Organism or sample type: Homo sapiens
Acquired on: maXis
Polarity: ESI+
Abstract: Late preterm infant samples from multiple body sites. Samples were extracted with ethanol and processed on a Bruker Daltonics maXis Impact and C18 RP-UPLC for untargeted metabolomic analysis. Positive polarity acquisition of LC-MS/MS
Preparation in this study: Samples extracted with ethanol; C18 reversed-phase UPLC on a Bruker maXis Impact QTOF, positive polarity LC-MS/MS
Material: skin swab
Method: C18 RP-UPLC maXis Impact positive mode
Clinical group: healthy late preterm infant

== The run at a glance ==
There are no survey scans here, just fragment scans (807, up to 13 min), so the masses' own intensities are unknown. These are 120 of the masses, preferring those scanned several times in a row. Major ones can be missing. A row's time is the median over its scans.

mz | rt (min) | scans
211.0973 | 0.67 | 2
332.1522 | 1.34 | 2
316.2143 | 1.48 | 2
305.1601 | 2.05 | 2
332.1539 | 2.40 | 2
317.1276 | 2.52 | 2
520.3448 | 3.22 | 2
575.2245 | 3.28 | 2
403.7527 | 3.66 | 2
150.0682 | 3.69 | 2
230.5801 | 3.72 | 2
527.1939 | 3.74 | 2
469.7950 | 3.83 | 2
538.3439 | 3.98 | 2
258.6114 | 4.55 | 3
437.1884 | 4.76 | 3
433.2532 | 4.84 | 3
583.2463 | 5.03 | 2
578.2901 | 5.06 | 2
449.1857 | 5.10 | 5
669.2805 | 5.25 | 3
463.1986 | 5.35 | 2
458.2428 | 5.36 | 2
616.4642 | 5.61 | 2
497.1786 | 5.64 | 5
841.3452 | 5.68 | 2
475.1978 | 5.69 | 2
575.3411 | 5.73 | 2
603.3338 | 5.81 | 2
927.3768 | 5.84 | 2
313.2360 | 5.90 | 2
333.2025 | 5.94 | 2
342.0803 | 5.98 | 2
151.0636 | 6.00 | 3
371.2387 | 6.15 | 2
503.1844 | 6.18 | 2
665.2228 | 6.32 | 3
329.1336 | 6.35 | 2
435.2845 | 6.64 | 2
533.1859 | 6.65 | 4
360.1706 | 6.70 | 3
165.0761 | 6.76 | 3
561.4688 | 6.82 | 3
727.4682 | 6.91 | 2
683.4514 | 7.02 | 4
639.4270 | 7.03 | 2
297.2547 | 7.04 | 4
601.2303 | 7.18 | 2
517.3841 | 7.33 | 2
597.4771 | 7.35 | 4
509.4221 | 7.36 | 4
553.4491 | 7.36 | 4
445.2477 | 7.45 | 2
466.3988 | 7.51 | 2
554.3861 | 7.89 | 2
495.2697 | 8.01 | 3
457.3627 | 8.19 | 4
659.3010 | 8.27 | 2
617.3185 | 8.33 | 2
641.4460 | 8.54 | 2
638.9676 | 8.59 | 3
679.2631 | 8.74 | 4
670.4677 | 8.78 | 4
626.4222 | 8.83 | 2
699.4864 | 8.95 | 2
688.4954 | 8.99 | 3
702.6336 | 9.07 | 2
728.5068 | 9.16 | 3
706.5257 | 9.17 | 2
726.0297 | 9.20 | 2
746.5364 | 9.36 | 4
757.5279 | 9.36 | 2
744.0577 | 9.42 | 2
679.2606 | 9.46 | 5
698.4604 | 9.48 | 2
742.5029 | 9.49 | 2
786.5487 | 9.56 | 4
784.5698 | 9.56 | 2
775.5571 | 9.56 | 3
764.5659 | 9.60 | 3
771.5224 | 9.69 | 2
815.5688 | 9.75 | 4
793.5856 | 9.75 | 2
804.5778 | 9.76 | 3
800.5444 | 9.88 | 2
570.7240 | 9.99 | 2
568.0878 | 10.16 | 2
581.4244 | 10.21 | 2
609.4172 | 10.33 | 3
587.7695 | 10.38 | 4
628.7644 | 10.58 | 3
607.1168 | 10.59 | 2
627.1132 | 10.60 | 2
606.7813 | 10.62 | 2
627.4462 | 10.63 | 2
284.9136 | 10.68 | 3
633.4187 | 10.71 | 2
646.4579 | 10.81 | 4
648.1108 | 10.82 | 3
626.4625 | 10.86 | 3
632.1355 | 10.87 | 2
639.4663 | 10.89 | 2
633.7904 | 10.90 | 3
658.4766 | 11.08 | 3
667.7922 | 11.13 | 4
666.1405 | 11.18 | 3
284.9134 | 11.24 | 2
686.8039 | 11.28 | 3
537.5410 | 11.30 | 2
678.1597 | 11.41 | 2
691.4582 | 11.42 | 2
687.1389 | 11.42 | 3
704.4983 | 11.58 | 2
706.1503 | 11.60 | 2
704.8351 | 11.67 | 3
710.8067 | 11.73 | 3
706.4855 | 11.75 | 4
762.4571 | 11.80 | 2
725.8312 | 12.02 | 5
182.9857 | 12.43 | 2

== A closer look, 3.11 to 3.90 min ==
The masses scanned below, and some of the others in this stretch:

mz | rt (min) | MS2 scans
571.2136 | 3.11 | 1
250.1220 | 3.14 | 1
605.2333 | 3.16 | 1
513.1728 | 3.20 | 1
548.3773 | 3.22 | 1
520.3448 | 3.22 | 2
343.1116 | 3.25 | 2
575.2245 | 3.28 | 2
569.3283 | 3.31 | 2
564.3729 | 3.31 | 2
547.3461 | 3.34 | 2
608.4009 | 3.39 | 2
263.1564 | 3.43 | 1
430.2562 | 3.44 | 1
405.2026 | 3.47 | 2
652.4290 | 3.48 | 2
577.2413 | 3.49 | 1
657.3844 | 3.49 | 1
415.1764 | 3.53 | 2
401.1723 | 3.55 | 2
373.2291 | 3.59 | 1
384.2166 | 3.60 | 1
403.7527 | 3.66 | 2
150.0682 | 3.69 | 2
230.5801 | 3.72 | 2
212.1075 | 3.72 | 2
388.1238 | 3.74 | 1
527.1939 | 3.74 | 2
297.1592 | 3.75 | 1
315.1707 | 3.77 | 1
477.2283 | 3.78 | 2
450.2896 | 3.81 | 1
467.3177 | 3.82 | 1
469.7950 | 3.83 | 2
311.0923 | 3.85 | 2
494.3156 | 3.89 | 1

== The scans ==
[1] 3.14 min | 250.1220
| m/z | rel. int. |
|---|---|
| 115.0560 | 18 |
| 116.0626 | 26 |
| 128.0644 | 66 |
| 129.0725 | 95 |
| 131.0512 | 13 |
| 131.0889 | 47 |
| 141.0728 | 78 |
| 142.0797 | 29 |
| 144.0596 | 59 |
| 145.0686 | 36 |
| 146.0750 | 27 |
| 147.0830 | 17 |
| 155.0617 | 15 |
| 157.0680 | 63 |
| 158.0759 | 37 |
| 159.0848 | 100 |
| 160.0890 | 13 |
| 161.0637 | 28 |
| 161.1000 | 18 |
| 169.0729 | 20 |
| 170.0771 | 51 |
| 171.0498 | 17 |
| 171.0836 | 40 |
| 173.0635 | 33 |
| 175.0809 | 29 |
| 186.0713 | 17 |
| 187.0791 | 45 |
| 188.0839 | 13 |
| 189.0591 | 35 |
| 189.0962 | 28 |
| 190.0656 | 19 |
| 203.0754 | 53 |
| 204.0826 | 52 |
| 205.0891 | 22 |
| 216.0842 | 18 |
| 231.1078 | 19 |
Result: Ranked ion formulas (unconfirmed): C9H20N3O3S+, score 0.18.

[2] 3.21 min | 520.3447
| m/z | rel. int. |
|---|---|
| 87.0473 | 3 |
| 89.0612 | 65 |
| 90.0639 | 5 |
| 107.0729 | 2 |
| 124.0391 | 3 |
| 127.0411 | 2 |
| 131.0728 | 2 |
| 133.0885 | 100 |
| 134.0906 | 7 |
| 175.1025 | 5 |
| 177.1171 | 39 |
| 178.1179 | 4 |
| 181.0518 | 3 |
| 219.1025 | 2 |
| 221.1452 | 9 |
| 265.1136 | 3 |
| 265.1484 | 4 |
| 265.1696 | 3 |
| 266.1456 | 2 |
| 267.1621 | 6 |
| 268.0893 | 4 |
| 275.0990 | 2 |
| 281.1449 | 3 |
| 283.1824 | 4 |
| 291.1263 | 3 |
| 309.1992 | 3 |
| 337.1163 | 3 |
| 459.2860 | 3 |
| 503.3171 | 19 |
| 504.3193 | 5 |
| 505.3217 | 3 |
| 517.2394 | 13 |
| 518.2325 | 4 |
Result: Mass differences fit NH3 to 503.3171. By mass alone: 89.0612 C4H9O2+.

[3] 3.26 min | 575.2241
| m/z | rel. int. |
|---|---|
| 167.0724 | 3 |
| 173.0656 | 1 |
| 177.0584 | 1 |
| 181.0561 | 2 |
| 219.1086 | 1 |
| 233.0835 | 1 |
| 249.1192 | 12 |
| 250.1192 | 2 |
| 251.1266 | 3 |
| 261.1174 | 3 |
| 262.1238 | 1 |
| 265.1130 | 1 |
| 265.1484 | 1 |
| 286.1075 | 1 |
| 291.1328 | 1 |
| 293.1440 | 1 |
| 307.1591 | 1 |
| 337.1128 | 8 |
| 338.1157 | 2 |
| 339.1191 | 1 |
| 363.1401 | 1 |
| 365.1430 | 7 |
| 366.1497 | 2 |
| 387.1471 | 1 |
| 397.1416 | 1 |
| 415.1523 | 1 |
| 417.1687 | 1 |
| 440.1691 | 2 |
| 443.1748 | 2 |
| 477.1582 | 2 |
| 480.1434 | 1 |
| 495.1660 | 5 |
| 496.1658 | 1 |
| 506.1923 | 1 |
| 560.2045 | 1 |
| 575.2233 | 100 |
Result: Tentative composition C31H36NaO9+. This scan alone may not settle the call.

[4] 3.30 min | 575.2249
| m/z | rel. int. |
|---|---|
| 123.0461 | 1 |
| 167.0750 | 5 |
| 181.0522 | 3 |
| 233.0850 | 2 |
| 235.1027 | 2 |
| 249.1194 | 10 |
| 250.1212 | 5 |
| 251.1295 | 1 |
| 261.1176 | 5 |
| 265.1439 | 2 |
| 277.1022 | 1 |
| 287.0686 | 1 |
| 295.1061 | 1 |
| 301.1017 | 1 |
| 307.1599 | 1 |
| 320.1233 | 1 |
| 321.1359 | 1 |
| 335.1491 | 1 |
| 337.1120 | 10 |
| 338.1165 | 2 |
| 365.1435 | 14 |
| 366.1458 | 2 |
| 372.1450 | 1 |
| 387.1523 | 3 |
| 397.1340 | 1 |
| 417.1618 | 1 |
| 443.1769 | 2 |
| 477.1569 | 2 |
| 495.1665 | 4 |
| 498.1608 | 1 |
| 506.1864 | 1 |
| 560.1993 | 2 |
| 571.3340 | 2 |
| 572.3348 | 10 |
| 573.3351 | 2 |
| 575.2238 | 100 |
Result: Tentative composition C31H36NaO9+. This scan alone may not settle the call.

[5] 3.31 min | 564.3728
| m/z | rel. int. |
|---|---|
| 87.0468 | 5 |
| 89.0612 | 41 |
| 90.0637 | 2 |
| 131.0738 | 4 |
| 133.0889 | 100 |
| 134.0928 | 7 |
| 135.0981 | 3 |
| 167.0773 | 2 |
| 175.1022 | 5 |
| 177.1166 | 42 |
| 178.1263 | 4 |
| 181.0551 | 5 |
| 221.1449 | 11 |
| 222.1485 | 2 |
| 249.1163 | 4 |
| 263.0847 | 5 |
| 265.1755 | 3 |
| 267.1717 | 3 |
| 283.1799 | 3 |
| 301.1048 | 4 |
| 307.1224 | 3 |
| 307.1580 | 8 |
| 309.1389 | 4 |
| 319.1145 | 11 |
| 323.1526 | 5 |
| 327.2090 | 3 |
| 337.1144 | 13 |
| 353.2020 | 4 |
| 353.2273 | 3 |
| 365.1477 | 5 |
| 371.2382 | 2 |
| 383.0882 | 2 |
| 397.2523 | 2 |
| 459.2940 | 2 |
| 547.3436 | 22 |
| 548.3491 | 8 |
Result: Mass differences fit NH3 to 547.3436. By mass alone: 89.0612 C4H9O2+.

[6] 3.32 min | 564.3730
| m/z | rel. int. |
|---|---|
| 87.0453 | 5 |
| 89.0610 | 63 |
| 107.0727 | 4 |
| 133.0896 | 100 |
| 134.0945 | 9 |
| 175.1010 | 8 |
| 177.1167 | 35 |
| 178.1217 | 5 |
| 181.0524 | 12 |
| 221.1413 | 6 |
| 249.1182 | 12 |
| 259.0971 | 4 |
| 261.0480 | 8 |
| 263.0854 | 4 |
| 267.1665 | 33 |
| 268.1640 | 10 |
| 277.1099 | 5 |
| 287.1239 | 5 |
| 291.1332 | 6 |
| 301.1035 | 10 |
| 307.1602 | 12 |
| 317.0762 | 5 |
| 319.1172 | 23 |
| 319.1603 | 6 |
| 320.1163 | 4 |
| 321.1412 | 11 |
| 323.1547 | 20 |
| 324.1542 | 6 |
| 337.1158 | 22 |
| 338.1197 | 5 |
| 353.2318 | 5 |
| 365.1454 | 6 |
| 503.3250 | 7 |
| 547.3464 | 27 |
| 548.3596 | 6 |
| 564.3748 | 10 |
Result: Mass differences fit NH3 to 547.3464. By mass alone: 89.0610 C4H9O2+, 87.0453 C4H7O2+.

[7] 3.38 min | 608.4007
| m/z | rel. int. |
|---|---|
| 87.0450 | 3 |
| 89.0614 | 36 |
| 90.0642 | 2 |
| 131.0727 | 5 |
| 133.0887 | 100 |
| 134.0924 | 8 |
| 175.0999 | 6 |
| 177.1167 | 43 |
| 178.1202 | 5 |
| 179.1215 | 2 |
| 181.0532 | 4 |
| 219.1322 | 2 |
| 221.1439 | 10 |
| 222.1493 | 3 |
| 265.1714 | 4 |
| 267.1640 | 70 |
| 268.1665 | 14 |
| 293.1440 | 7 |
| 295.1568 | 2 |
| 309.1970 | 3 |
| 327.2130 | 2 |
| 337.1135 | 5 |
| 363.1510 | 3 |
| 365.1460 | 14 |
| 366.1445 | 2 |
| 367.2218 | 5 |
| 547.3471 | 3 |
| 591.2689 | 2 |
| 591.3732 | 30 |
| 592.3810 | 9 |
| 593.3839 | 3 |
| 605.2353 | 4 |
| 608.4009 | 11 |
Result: Ranked ion formulas (unconfirmed): C30H58NO11+, score 0.11. Mass differences fit NH3 to 591.3732. By mass alone: 89.0614 C4H9O2+.

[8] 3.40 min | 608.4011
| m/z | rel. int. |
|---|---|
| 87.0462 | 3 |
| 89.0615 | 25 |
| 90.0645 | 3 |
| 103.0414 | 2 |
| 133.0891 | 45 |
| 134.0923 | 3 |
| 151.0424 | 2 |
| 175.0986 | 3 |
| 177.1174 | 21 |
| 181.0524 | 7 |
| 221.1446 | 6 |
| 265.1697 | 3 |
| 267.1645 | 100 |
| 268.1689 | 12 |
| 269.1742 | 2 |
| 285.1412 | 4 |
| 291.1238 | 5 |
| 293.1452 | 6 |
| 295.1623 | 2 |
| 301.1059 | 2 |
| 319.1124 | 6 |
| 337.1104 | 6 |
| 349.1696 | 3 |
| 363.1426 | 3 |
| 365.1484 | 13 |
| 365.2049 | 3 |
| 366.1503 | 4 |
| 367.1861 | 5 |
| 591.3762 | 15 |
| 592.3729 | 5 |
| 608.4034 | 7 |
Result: Mass differences fit NH3 to 591.3762. By mass alone: 89.0615 C4H9O2+.

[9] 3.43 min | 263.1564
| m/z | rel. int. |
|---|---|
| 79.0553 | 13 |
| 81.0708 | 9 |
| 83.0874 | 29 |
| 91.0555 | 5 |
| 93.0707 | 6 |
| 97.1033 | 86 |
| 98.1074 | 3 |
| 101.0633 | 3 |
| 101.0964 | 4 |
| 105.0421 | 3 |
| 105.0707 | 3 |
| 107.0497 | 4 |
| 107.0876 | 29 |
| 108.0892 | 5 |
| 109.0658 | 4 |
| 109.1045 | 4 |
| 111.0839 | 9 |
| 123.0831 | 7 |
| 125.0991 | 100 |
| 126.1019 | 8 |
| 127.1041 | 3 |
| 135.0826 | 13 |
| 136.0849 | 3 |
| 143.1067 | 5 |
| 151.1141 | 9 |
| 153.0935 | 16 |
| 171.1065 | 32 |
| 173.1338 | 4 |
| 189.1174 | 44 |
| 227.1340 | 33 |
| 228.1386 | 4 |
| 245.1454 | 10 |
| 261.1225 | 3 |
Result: Mass differences fit H2O to 245.1454, 2 H2O to 227.1340. By mass alone: 107.0876 C8H11+, 93.0707 C7H9+, 83.0874 C6H11+, 81.0708 C6H9+, 79.0553 C6H7+.

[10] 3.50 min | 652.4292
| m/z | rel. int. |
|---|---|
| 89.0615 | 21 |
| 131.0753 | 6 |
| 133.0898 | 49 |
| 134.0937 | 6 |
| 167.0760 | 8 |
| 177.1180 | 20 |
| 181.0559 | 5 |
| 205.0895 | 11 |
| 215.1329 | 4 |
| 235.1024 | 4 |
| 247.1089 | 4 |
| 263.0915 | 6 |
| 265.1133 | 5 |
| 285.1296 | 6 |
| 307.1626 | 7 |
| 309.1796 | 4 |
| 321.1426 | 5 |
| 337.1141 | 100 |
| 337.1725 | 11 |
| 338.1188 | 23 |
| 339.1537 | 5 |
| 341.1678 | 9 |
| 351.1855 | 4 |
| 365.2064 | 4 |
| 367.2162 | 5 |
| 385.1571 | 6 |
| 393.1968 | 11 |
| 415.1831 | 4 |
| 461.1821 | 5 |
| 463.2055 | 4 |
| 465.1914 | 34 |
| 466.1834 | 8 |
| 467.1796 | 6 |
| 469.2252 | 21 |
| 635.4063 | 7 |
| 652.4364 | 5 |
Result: Tentative composition C32H62NO12+. This spectrum alone may not be enough to confirm it. Confidence 0.57.
Assigned peaks: 89.0615: C4H9O2+; 263.0915: C14H15O5+; 285.1296: C21H17O+; 337.1141: C13H21O10+; 415.1831: C16H31O12+; 469.2252: C20H37O12+ loss of C12H25N; 635.4063: C32H59O12+ loss of NH3

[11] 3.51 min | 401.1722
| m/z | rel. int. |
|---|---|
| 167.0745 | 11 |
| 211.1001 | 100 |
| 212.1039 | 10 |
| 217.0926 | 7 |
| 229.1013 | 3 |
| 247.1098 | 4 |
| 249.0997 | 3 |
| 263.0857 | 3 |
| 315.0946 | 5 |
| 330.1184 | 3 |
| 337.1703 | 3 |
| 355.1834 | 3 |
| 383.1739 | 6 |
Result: Ranked ion formulas (unconfirmed): C21H25N2O6+, score 0.41.

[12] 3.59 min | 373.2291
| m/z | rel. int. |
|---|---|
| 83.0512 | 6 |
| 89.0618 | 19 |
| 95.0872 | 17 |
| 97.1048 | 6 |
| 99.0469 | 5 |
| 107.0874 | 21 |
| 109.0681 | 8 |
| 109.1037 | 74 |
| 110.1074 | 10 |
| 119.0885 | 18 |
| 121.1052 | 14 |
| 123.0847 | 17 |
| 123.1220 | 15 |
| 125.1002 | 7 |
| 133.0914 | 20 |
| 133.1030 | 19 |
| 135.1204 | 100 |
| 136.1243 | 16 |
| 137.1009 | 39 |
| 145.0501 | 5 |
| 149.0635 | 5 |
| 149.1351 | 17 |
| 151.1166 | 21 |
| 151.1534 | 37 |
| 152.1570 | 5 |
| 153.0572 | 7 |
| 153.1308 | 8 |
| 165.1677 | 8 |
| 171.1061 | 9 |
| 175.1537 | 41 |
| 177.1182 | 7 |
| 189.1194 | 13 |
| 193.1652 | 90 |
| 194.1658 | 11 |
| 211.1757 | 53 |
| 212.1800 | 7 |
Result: Mass differences fit C6H10O5 to 211.1757, C6H12O6 to 193.1652. By mass alone: 107.0874 C8H11+, 95.0872 C7H11+, 89.0618 C4H9O2+, 83.0512 C5H7O+.

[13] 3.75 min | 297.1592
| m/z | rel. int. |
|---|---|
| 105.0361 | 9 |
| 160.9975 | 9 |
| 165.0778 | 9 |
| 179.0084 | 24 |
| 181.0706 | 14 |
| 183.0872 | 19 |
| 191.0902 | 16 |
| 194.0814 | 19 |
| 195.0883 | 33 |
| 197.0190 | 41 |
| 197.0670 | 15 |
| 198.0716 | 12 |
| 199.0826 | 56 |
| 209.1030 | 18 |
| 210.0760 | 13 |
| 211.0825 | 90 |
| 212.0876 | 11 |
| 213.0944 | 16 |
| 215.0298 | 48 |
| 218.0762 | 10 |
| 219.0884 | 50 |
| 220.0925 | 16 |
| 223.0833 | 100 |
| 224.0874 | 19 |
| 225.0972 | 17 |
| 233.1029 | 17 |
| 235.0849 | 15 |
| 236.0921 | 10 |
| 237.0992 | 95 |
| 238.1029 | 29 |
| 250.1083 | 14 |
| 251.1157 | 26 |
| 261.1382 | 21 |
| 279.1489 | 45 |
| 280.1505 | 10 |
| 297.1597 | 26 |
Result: C18H21N2O2+; most likely C18H20N2O2 as [M+H]+. No structure assigned. Much of the strong signal is not assigned to this ion.

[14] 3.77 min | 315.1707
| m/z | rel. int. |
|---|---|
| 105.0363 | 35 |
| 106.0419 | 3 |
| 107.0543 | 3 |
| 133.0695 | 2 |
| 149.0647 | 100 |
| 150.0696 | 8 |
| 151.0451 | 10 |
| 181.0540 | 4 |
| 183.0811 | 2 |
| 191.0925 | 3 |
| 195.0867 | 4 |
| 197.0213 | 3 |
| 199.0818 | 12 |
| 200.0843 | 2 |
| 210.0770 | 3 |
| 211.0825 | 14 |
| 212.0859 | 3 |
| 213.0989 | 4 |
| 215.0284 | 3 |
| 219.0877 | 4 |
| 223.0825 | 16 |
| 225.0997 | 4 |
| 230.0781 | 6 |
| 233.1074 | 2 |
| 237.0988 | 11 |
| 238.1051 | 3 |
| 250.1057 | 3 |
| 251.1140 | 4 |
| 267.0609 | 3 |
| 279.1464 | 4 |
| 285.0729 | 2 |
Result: Tentative composition C18H23N2O3+. This ion alone may not settle the call. Much of the strong signal is not assigned to this ion.

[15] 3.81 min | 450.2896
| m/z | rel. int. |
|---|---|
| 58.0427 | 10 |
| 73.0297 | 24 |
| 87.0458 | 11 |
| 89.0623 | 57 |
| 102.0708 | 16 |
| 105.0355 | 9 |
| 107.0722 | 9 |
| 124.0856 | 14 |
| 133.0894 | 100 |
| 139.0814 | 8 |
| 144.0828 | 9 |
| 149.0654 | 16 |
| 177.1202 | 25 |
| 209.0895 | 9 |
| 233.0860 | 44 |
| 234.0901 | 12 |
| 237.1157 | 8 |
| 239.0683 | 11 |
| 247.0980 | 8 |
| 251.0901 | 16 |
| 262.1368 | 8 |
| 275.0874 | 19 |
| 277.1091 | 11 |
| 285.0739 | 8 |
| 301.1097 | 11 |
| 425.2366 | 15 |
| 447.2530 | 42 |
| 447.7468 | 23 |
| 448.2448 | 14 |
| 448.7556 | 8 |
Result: By mass alone: 87.0458 C4H7O2+, 73.0297 C3H5O2+.

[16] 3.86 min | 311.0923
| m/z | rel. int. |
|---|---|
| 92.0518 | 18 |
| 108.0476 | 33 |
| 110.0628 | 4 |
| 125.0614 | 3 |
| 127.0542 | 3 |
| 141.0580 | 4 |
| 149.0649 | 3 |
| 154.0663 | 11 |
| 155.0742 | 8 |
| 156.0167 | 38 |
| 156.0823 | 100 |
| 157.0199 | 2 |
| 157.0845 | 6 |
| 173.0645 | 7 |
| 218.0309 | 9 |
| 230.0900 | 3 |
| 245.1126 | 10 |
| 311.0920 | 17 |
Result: Unknown.

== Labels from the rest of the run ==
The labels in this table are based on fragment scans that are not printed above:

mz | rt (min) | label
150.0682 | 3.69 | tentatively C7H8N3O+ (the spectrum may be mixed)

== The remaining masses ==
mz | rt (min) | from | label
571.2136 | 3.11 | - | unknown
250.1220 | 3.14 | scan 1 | unknown
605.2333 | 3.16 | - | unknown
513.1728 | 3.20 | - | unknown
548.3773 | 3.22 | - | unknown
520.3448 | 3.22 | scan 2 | unknown
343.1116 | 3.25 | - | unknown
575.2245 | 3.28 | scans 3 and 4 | tentatively C31H36NaO9+
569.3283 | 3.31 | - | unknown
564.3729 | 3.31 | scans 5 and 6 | unknown
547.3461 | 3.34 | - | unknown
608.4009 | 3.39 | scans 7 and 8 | unknown
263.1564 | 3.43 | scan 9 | unknown
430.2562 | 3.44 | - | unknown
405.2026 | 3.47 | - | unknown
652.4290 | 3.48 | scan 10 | tentatively C32H62NO12+
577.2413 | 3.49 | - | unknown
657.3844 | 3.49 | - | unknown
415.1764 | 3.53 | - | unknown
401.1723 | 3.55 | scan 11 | unknown
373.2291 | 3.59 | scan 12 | unknown
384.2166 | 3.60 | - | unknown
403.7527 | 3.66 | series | likely an ethoxylated polymer, in a series with steps of C2H4O
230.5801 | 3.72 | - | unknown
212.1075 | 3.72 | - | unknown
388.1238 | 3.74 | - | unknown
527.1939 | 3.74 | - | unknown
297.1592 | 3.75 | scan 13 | probably C18H20N2O2 [M+H]+ (the spectrum may be mixed)
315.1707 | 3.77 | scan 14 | tentatively C18H23N2O3+ (the spectrum may be mixed)
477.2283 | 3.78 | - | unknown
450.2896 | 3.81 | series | likely an ethoxylated polymer, in a series with steps of C2H4O
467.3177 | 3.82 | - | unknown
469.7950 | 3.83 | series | likely an ethoxylated polymer, in a series with steps of C2H4O
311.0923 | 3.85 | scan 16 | unknown
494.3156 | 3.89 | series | likely an ethoxylated polymer, in a series with steps of C2H4O